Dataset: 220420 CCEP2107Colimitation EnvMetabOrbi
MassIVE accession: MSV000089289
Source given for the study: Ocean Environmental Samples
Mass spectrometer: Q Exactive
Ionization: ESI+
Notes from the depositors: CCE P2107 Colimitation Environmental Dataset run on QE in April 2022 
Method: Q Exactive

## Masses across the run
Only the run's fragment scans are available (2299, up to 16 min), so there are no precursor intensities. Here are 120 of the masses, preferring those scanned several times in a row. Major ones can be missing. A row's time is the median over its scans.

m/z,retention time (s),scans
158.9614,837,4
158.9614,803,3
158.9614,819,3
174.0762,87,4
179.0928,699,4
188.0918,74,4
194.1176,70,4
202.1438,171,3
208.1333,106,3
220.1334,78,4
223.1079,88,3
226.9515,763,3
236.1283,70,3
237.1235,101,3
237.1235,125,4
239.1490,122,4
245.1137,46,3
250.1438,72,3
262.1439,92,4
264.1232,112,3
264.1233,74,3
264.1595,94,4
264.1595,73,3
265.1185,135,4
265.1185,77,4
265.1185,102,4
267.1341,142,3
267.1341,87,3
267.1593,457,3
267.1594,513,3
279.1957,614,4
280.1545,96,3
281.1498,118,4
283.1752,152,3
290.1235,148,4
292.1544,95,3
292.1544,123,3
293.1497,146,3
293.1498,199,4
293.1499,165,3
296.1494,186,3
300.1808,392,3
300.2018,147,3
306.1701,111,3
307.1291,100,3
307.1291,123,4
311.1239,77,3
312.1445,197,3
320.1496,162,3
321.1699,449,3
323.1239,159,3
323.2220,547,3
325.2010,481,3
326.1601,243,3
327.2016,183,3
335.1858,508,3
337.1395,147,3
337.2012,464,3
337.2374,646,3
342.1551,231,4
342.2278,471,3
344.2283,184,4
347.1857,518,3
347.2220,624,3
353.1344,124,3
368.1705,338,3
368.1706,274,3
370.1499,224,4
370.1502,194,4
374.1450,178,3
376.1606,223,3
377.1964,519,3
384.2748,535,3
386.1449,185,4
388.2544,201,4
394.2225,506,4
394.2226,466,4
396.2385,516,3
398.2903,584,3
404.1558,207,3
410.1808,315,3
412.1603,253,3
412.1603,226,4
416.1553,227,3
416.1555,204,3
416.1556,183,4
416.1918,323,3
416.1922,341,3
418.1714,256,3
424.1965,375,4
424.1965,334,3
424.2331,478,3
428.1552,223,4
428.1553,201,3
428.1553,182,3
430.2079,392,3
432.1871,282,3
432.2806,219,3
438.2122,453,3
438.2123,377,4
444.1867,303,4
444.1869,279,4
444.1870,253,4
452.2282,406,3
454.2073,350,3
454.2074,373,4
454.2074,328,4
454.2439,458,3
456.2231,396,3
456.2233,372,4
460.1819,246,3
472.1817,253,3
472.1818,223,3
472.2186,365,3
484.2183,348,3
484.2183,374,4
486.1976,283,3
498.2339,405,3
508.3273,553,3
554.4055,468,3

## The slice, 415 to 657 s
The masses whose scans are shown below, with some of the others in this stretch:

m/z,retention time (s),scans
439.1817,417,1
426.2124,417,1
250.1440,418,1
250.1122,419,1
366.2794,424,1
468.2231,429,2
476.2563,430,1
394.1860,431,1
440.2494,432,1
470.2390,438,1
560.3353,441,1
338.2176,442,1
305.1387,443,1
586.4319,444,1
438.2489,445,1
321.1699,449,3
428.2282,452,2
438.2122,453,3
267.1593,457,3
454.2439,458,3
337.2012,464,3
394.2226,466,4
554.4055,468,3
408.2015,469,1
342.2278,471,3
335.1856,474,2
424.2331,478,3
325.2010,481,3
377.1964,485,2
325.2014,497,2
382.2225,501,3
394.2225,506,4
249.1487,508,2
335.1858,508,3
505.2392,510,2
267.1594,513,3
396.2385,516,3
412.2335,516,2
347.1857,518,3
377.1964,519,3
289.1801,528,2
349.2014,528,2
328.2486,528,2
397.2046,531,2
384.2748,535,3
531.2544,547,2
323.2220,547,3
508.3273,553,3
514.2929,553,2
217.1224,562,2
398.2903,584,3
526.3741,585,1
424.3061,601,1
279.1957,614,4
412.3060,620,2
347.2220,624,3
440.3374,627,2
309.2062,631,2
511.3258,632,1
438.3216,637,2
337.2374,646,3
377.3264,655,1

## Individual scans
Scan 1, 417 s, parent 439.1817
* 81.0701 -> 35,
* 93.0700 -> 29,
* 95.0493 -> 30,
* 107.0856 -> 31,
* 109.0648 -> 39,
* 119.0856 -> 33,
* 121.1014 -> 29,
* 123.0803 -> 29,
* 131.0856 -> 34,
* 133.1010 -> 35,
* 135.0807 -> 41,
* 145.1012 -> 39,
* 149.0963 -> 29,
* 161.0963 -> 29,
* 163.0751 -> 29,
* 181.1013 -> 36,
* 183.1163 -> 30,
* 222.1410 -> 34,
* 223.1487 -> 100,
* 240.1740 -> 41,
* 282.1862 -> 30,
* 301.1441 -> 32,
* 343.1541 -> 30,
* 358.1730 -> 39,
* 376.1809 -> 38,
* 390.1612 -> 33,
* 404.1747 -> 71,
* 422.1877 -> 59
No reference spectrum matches. No confident formula. Small ions: 149.0963 C10H13O+, 145.1012 C11H13+, 135.0807 C9H11O+, 131.0856 C10H11+, 123.0803 C8H11O+, 121.1014 C9H13+, 119.0856 C9H11+, 109.0648 C7H9O+, 107.0856 C8H11+, 95.0493 C6H7O+, 93.0700 C7H9+, 81.0701 C6H9+.

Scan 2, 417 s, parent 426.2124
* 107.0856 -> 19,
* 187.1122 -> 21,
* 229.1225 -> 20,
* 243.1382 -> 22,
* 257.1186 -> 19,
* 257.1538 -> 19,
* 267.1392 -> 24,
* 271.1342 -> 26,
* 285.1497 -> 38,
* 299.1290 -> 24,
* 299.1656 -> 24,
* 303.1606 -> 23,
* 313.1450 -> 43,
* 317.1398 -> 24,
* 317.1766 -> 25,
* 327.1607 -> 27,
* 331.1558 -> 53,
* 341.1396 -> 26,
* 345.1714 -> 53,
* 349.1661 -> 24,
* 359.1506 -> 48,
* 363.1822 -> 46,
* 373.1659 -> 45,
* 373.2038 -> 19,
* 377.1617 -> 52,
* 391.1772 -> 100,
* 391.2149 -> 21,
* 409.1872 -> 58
Likely formula C21H28O8 ([M+NH4]+, ion C21H32NO8+).

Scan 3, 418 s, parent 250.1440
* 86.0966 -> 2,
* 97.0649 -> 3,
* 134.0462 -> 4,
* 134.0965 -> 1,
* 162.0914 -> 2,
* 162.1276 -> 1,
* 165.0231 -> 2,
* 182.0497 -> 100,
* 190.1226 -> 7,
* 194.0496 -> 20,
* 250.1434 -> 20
The ion is C14H20NO3+. A better scan would help confirm this. Some main peaks are unassigned, so the spectrum may be mixed.

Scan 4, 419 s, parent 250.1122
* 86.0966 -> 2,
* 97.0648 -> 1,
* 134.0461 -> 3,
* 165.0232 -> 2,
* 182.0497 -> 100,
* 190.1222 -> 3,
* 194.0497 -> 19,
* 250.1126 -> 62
[M+H]+ of C11H15N5S, probably N-(3-methylbut-2-enyl)-2-methylsulfanyl-7H-purin-6-amine, CSc1nc(NCC=C(C)C)c2[nH]cnc2n1. Class: Imidazopyrimidines.
Annotated peaks:
- m/z 182.0497 C6H8N5S+ loss of C5H8
- m/z 194.0497 C7H8N5S+ loss of C4H8
- m/z 250.1126 C11H16N5S+ (precursor)
Ranked candidates for C11H15N5S [M+H]+:
- 76% N-(3-methylbut-2-enyl)-2-methylsulfanyl-7H-purin-6-amine, CSc1nc(NCC=C(C)C)c2[nH]cnc2n1
- 24% not listed

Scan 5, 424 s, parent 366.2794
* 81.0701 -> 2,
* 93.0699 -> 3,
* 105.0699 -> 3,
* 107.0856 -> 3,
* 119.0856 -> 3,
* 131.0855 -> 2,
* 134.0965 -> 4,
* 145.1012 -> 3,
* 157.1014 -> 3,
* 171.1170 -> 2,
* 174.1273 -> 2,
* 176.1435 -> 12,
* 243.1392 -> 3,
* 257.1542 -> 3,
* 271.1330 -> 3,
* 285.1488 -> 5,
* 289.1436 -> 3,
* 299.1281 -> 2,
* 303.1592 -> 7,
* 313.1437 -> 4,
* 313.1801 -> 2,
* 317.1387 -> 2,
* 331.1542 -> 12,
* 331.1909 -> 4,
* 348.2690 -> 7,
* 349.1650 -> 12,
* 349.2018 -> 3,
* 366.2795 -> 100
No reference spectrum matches. No confident formula. Losses from the precursor: H2O to 348.2690. Small ions: 171.1170 C13H15+, 157.1014 C12H13+, 145.1012 C11H13+, 134.0965 C9H12N+, 131.0855 C10H11+, 119.0856 C9H11+, 107.0856 C8H11+, 105.0699 C8H9+, 93.0699 C7H9+, 81.0701 C6H9+.

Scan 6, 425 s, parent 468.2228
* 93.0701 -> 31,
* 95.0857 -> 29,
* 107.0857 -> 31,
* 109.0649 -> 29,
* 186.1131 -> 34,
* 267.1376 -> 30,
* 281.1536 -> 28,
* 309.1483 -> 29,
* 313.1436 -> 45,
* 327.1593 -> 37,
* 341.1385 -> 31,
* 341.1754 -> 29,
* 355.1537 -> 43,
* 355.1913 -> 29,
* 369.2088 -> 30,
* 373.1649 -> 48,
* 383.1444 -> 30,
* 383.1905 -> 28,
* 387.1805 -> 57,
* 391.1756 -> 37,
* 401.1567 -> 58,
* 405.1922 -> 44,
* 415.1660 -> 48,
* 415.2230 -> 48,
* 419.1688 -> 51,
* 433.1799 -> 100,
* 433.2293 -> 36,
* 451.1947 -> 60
The ion is C23H34NO9+.
Annotated peaks:
- m/z 93.0701 C7H9+
- m/z 95.0857 C7H11+
- m/z 107.0857 C8H11+
- m/z 109.0649 C7H9O+
- m/z 186.1131 C9H16NO3+
- m/z 309.1483 C20H21O3+
- m/z 327.1593 C20H23O4+
- m/z 341.1385 C20H21O5+
- m/z 341.1754 C21H25O4+
- m/z 355.1537 C21H23O5+
- m/z 355.1913 C22H27O4+
- m/z 373.1649 C21H25O6+
- m/z 387.1805 C22H27O6+
- m/z 391.1756 C21H27O7+ loss of C2H7NO2
- m/z 405.1922 C22H29O7+ loss of CH5NO2

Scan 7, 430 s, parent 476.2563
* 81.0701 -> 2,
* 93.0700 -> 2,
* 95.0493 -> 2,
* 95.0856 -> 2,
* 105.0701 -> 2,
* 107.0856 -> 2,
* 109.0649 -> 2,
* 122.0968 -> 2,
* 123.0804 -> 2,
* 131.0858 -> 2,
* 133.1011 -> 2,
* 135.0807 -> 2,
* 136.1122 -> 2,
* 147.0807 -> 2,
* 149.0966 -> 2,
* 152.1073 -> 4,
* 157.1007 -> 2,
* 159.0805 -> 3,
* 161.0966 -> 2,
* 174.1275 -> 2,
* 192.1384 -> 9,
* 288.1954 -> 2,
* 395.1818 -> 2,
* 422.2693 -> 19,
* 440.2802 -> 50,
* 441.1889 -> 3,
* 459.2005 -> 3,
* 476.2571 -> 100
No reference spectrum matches. No confident formula. Losses from the precursor: HCl to 440.2802. Small ions: 152.1073 C9H14NO+.

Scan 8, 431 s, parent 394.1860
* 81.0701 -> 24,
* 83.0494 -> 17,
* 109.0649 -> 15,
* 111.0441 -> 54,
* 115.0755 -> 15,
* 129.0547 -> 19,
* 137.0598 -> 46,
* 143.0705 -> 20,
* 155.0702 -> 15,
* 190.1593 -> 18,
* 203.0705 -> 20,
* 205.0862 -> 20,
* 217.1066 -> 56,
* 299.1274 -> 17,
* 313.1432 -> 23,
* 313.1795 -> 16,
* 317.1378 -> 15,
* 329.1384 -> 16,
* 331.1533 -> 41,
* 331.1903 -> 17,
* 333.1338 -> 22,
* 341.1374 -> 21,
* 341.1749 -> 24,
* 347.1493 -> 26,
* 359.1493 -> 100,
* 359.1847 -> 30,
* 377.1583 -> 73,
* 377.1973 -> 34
[M+NH4]+ of C20H24O7; a weak lead is Ailanthone, C=C1C(O)C2(O)OCC34C(CC5C(C)=CC(=O)C(O)C5(C)C23)OC(=O)CC14 or something close to it.
Annotated peaks:
- m/z 81.0701 C6H9+
- m/z 83.0494 C5H7O+
- m/z 109.0649 C7H9O+
- m/z 111.0441 C6H7O2+
- m/z 115.0755 C6H11O2+
- m/z 129.0547 C6H9O3+
- m/z 137.0598 C8H9O2+
- m/z 143.0705 C7H11O3+
- m/z 155.0702 C8H11O3+
- m/z 190.1593 C13H20N+
- m/z 203.0705 C12H11O3+ loss of C8H17NO4
- m/z 205.0862 C12H13O3+ loss of C8H15NO4
- m/z 217.1066 C10H17O5+ loss of C10H11NO2
- m/z 299.1274 C18H19O4+
- m/z 313.1432 C19H21O4+
- m/z 317.1378 C18H21O5+ loss of C2H7NO2
- m/z 329.1384 C19H21O5+
- m/z 333.1338 C18H21O6+ loss of C2H7NO
- m/z 347.1493 C19H23O6+ loss of CH5NO
- m/z 359.1493 C20H23O6+ loss of H2O + NH3
Ranked candidates for C20H24O7 [M+NH4]+:
- 13% Ailanthone, C=C1C(O)C2(O)OCC34C(CC5C(C)=CC(=O)C(O)C5(C)C23)OC(=O)CC14
- 87% not listed

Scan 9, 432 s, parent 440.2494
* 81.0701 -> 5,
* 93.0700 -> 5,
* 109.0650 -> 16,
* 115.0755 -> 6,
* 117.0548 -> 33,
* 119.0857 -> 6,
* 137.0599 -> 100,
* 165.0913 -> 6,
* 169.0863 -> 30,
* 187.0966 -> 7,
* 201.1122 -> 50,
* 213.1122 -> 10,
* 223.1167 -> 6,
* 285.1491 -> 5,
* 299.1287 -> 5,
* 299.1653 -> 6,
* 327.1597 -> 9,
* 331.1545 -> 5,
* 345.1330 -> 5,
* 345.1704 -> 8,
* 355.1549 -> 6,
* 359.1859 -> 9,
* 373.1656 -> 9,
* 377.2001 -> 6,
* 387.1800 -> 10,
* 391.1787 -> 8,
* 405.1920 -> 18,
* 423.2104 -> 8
Best ion formula, uncertain: C19H38NO10+.
Annotated peaks:
- m/z 81.0701 C6H9+
- m/z 93.0700 C7H9+
- m/z 109.0650 C7H9O+
- m/z 115.0755 C6H11O2+
- m/z 117.0548 C5H9O3+
- m/z 119.0857 C9H11+
- m/z 137.0599 C8H9O2+
- m/z 165.0913 C10H13O2+
- m/z 169.0863 C9H13O3+
- m/z 187.0966 C9H15O4+
- m/z 201.1122 C10H17O4+
- m/z 213.1122 C11H17O4+

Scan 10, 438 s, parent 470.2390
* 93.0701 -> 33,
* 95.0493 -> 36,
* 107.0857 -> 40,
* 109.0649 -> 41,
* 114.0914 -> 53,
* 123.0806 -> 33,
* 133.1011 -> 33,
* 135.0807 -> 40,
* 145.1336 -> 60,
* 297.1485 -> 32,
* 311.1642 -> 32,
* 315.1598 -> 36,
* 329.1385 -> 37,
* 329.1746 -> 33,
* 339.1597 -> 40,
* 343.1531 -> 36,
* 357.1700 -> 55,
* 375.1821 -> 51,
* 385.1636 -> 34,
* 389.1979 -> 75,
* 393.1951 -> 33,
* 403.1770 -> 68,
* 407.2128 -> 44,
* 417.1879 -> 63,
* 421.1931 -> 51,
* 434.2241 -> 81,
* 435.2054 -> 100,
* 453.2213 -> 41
The ion is C23H36NO9+.

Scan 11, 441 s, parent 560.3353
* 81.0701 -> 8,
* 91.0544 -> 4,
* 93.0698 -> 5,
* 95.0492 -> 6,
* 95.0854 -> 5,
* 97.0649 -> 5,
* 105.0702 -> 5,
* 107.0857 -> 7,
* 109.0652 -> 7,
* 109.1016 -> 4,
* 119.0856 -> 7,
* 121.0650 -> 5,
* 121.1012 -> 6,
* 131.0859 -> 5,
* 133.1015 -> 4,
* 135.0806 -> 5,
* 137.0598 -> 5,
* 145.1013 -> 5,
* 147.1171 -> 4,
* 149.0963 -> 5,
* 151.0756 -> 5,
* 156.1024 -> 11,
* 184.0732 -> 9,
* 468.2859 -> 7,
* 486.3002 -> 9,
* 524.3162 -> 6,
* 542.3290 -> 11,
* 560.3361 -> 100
Best ion formula, uncertain: C28H51NO8P+. The call may need more than this one scan.
Annotated peaks:
- m/z 81.0701 C6H9+
- m/z 91.0544 C7H7+
- m/z 93.0698 C7H9+
- m/z 95.0492 C6H7O+
- m/z 95.0854 C7H11+
- m/z 97.0649 C6H9O+
- m/z 105.0702 C8H9+
- m/z 107.0857 C8H11+
- m/z 109.0652 C7H9O+
- m/z 109.1016 C8H13+
- m/z 119.0856 C9H11+
- m/z 121.0650 C8H9O+
- m/z 121.1012 C9H13+
- m/z 131.0859 C10H11+
- m/z 135.0806 C9H11O+
- m/z 137.0598 C8H9O2+
- m/z 145.1013 C11H13+
- m/z 147.1171 C11H15+
- m/z 149.0963 C10H13O+
- m/z 151.0756 C9H11O2+
- m/z 156.1024 C8H14NO2+
- m/z 184.0732 C5H15NO4P+
- m/z 560.3361 C28H51NO8P+ (precursor)

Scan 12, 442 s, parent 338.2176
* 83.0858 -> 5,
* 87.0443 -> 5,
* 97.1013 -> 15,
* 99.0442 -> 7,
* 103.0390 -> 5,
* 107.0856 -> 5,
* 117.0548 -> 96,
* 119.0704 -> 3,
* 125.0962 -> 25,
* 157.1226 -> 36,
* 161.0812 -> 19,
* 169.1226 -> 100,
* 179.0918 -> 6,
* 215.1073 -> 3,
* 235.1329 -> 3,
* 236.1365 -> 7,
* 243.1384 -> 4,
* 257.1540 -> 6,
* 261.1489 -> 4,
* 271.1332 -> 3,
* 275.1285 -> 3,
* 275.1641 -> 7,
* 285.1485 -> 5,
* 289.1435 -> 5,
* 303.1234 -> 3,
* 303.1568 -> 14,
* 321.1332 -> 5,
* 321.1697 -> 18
Best ion formula, uncertain: C15H32NO7+.
Annotated peaks:
- m/z 83.0858 C6H11+
- m/z 87.0443 C4H7O2+
- m/z 97.1013 C7H13+
- m/z 99.0442 C5H7O2+
- m/z 103.0390 C4H7O3+
- m/z 107.0856 C8H11+
- m/z 117.0548 C5H9O3+
- m/z 125.0962 C8H13O+
- m/z 157.1226 C9H17O2+ loss of C6H15NO5
- m/z 161.0812 C7H13O4+ loss of C8H19NO3
- m/z 169.1226 C10H17O2+
- m/z 179.0918 C7H15O5+ loss of C8H17NO2

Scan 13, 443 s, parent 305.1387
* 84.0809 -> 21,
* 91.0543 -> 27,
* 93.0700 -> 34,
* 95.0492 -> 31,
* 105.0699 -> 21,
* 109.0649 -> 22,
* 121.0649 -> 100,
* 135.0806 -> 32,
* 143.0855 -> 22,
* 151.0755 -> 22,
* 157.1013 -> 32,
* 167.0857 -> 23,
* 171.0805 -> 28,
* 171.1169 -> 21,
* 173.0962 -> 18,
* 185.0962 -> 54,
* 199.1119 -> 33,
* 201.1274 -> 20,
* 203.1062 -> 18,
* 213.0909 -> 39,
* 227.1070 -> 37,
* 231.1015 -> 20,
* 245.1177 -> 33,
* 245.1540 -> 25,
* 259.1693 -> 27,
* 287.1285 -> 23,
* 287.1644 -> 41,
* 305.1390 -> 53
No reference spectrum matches. No confident formula. Losses from the precursor: H2O to 287.1285, C2H4O2 to 245.1177, C5H8O4 to 173.0962, C6H10O5 to 143.0855. Small ions: 171.1169 C13H15+, 157.1013 C12H13+, 151.0755 C9H11O2+, 143.0855 C11H11+, 135.0806 C9H11O+, 121.0649 C8H9O+, 109.0649 C7H9O+, 105.0699 C8H9+, 95.0492 C6H7O+, 93.0700 C7H9+, 91.0543 C7H7+, 84.0809 C5H10N+. Often a marker: 91.0543 (benzyl or tropylium), 84.0809 (lysine or pipecolate immonium); isomers are possible.

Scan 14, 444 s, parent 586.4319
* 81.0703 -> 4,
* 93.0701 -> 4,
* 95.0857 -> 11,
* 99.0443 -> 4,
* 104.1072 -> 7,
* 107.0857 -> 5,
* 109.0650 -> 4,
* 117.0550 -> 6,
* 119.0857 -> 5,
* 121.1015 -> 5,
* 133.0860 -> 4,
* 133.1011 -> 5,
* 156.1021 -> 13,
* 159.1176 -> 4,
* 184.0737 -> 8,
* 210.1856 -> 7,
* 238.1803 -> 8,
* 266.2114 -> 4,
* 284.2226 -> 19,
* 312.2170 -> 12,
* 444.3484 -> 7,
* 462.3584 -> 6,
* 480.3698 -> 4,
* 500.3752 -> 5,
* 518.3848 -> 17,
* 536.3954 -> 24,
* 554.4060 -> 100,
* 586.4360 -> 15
Likely formula C32H59NO8 ([M+H]+, ion C32H60NO8+).
Annotated peaks:
- m/z 95.0857 C7H11+
- m/z 99.0443 C5H7O2+
- m/z 104.1072 C5H14NO+
- m/z 107.0857 C8H11+
- m/z 109.0650 C7H9O+
- m/z 117.0550 C5H9O3+
- m/z 119.0857 C9H11+
- m/z 121.1015 C9H13+
- m/z 156.1021 C8H14NO2+
- m/z 210.1856 C13H24NO+
- m/z 238.1803 C14H24NO2+
- m/z 284.2226 C16H30NO3+
- m/z 312.2170 C17H30NO4+
- m/z 480.3698 C28H50NO5+ loss of C4H10O3
- m/z 500.3752 C31H50NO4+
- m/z 518.3848 C31H52NO5+
- m/z 536.3954 C31H54NO6+
- m/z 554.4060 C31H56NO7+ loss of CH4O
- m/z 586.4360 C32H60NO8+ (precursor)

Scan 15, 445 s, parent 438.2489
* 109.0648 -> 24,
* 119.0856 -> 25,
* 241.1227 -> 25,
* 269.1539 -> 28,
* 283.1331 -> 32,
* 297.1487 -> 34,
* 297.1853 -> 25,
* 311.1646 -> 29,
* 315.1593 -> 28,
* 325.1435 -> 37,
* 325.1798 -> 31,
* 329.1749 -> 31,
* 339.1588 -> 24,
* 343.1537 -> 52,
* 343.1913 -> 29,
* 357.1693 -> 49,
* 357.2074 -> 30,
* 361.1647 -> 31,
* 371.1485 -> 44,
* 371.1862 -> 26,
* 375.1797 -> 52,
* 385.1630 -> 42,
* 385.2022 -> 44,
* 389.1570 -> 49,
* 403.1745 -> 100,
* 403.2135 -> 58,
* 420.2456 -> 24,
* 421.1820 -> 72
Likely formula C23H32O7 ([M+NH4]+, ion C23H36NO7+).
Annotated peaks:
- m/z 109.0648 C7H9O+
- m/z 119.0856 C9H11+
- m/z 297.1853 C20H25O2+
- m/z 311.1646 C20H23O3+
- m/z 325.1435 C20H21O4+
- m/z 325.1798 C21H25O3+
- m/z 329.1749 C20H25O4+
- m/z 339.1588 C21H23O4+
- m/z 343.1537 C20H23O5+
- m/z 343.1913 C21H27O4+
- m/z 357.1693 C21H25O5+
- m/z 357.2074 C22H29O4+
- m/z 361.1647 C20H25O6+
- m/z 371.1862 C22H27O5+
- m/z 375.1797 C21H27O6+
- m/z 385.2022 C23H29O5+ loss of 2 H2O + NH3

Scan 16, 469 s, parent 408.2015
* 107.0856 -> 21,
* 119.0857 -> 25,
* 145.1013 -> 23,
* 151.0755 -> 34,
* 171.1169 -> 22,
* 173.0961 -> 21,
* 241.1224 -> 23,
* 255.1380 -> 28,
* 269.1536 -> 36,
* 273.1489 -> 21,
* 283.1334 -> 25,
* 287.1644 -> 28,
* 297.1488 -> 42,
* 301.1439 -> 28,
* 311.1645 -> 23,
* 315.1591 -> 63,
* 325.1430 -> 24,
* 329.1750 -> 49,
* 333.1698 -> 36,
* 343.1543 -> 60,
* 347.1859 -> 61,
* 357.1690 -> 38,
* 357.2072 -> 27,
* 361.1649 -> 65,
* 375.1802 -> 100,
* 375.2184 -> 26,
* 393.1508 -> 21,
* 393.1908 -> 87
Reads as metal adduct ion.

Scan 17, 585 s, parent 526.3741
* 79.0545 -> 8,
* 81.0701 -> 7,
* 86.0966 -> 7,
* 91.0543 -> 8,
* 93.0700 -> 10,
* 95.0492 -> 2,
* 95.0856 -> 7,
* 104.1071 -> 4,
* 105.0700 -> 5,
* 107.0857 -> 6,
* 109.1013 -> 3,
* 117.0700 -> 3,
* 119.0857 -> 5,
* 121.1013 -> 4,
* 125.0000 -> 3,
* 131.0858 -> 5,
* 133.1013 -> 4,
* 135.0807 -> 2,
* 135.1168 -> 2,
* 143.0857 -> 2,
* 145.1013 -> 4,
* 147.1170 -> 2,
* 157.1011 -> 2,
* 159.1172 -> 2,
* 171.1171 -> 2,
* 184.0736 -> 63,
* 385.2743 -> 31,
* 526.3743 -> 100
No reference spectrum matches. No confident formula. Small ions: 145.1013 C11H13+, 131.0858 C10H11+, 121.1013 C9H13+, 119.0857 C9H11+, 107.0857 C8H11+, 105.0700 C8H9+, 104.1071 C5H14NO+, 95.0856 C7H11+, 93.0700 C7H9+, 91.0543 C7H7+, 86.0966 C5H12N+, 81.0701 C6H9+, 79.0545 C6H7+.

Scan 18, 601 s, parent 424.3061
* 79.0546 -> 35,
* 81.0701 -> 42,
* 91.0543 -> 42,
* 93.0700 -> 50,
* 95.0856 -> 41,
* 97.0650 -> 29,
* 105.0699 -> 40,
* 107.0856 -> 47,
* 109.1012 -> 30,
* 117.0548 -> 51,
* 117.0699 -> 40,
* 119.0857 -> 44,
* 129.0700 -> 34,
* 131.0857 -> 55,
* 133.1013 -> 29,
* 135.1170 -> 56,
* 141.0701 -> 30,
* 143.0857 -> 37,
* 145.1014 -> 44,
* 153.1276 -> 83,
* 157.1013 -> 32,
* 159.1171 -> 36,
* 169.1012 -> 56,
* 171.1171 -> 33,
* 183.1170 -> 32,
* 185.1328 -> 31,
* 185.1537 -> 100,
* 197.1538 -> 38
Likely formula C24H38O5 ([M+NH4]+, ion C24H42NO5+).
Annotated peaks:
- m/z 79.0546 C6H7+
- m/z 81.0701 C6H9+
- m/z 91.0543 C7H7+
- m/z 93.0700 C7H9+
- m/z 95.0856 C7H11+
- m/z 97.0650 C6H9O+
- m/z 105.0699 C8H9+
- m/z 107.0856 C8H11+
- m/z 109.1012 C8H13+
- m/z 117.0548 C5H9O3+
- m/z 117.0699 C9H9+
- m/z 119.0857 C9H11+
- m/z 129.0700 C10H9+
- m/z 131.0857 C10H11+
- m/z 135.1170 C10H15+
- m/z 141.0701 C11H9+
- m/z 143.0857 C11H11+
- m/z 145.1014 C11H13+
- m/z 153.1276 C10H17O+
- m/z 157.1013 C12H13+
- m/z 159.1171 C12H15+
- m/z 169.1012 C13H13+
- m/z 171.1171 C13H15+
- m/z 183.1170 C14H15+
- m/z 185.1328 C14H17+
- m/z 185.1537 C11H21O2+
- m/z 197.1538 C12H21O2+

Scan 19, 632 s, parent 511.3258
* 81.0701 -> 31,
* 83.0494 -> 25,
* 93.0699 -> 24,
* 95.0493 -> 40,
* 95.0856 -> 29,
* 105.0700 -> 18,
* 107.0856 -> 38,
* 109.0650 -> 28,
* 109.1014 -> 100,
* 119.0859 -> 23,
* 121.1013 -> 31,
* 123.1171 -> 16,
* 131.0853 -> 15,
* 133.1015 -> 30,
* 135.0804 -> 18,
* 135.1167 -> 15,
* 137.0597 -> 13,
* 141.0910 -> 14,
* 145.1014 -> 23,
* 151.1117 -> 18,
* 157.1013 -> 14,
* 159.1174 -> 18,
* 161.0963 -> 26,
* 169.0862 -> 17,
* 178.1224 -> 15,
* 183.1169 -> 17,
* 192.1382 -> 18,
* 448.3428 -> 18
Likely formula C28H46O8 ([M+H]+, ion C28H47O8+).
Annotated peaks:
- m/z 81.0701 C6H9+
- m/z 83.0494 C5H7O+
- m/z 93.0699 C7H9+
- m/z 95.0493 C6H7O+
- m/z 95.0856 C7H11+
- m/z 105.0700 C8H9+
- m/z 107.0856 C8H11+
- m/z 109.0650 C7H9O+
- m/z 109.1014 C8H13+
- m/z 119.0859 C9H11+
- m/z 121.1013 C9H13+
- m/z 123.1171 C9H15+
- m/z 131.0853 C10H11+
- m/z 135.0804 C9H11O+
- m/z 135.1167 C10H15+
- m/z 137.0597 C8H9O2+
- m/z 141.0910 C8H13O2+
- m/z 145.1014 C11H13+
- m/z 151.1117 C10H15O+
- m/z 157.1013 C12H13+
- m/z 159.1174 C12H15+
- m/z 161.0963 C11H13O+
- m/z 169.0862 C9H13O3+
- m/z 183.1169 C14H15+

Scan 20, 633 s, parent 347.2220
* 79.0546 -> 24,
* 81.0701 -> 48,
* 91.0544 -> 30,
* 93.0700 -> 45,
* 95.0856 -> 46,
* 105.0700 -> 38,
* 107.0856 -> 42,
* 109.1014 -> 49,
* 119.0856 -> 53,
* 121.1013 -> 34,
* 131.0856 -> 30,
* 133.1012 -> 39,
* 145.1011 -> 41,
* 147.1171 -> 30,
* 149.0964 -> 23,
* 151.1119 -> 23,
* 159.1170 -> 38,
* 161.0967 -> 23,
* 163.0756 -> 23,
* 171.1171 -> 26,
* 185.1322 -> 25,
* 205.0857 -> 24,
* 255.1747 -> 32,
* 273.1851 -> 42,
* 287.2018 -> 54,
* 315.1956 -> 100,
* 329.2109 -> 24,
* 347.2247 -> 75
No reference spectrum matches. No confident formula. Losses from the precursor: H2O to 329.2109, CH4O to 315.1956, C2H4O2 to 287.2018. Small ions: 171.1171 C13H15+, 159.1170 C12H15+, 151.1119 C10H15O+, 149.0964 C10H13O+, 147.1171 C11H15+, 145.1011 C11H13+, 131.0856 C10H11+, 121.1013 C9H13+, 119.0856 C9H11+, 109.1014 C8H13+, 107.0856 C8H11+, 105.0700 C8H9+, 95.0856 C7H11+, 93.0700 C7H9+, 91.0544 C7H7+, 81.0701 C6H9+, 79.0546 C6H7+. Often a marker: 91.0544 (benzyl or tropylium); isomers are possible.

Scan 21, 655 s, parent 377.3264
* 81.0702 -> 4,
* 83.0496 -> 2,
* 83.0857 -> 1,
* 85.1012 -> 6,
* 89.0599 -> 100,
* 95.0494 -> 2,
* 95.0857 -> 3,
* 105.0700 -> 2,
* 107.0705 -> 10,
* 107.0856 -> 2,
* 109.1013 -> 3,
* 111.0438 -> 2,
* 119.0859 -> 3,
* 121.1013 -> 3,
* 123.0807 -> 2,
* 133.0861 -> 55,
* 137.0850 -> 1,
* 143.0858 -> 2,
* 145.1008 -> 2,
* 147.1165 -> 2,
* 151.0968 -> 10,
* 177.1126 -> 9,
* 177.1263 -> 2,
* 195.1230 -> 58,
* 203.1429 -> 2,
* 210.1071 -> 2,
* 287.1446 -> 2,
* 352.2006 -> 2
[M+H]+ of C21H44O5; a weak lead is 2-[2-[2-(2-tridecoxyethoxy)ethoxy]ethoxy]ethanol, CCCCCCCCCCCCCOCCOCCOCCOCCO or something close to it. Class: Organooxygen compounds.
Annotated peaks:
- m/z 85.1012 C6H13+
- m/z 107.0705 C4H11O3+
- m/z 151.0968 C6H15O4+
- m/z 195.1230 C8H19O5+ loss of C13H26

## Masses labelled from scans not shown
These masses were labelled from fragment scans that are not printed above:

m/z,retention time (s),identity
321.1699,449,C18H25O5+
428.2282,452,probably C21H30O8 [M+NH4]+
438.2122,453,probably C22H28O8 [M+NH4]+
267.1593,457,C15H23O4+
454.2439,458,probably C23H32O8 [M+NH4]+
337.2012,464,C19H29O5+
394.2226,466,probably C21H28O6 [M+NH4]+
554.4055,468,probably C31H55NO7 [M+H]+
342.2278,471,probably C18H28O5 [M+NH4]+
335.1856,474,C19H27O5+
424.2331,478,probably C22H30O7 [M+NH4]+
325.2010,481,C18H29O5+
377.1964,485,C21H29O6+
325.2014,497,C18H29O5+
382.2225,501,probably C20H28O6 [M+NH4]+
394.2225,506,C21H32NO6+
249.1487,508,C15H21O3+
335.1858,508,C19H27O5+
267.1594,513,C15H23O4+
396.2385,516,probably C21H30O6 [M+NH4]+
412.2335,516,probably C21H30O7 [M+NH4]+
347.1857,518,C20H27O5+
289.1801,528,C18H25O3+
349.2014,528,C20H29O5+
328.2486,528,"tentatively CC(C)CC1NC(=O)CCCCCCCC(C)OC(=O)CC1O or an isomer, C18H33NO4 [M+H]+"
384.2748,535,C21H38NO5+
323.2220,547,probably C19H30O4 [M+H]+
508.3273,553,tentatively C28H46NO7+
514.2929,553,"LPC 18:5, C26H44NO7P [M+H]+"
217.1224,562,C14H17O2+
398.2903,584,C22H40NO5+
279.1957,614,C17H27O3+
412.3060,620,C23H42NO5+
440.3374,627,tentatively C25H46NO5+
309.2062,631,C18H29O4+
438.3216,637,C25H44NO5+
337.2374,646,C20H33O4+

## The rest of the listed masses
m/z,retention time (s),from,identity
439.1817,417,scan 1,unknown
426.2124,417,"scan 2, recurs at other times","probably C21H28O8 [M+NH4]+ (perhaps background, or a peak's tail)"
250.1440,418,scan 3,probably C14H20NO3+ (the spectrum may be mixed)
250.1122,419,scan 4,"likely N-(3-methylbut-2-enyl)-2-methylsulfanyl-7H-purin-6-amine, C11H15N5S [M+H]+"
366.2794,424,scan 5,unknown
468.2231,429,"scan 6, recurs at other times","C23H34NO9+ (perhaps background, or a peak's tail)"
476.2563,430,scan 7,unknown
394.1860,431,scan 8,"tentatively Ailanthone or an isomer, C20H24O7 [M+NH4]+"
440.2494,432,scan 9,tentatively C19H38NO10+
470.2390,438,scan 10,probably C23H36NO9+
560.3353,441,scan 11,tentatively C28H51NO8P+
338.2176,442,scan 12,"tentatively C15H32NO7+, in a PEG-type series, so probably a contaminant"
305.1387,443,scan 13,unknown
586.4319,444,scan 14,probably C32H59NO8 [M+H]+
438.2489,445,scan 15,probably C23H32O7 [M+NH4]+
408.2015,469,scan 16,probably a metal adduct ion
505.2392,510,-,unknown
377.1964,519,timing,probably [M+H-H2O]+ of the molecule that gives 412.2335 (C21H30O7)
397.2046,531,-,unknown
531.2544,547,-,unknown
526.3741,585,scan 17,unknown
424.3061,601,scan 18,probably C24H38O5 [M+NH4]+
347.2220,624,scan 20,unknown
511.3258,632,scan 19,probably C28H46O8 [M+H]+
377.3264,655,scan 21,"tentatively 2-[2-[2-(2-tridecoxyethoxy)ethoxy]ethoxy]ethanol or an isomer, C21H44O5 [M+H]+, usually a lab contaminant"

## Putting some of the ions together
- At 516 s, 2 masses probably come from one molecule, C21H30O7: 412.2335 [M+NH4]+ and 377.1964 [M+H-H2O]+.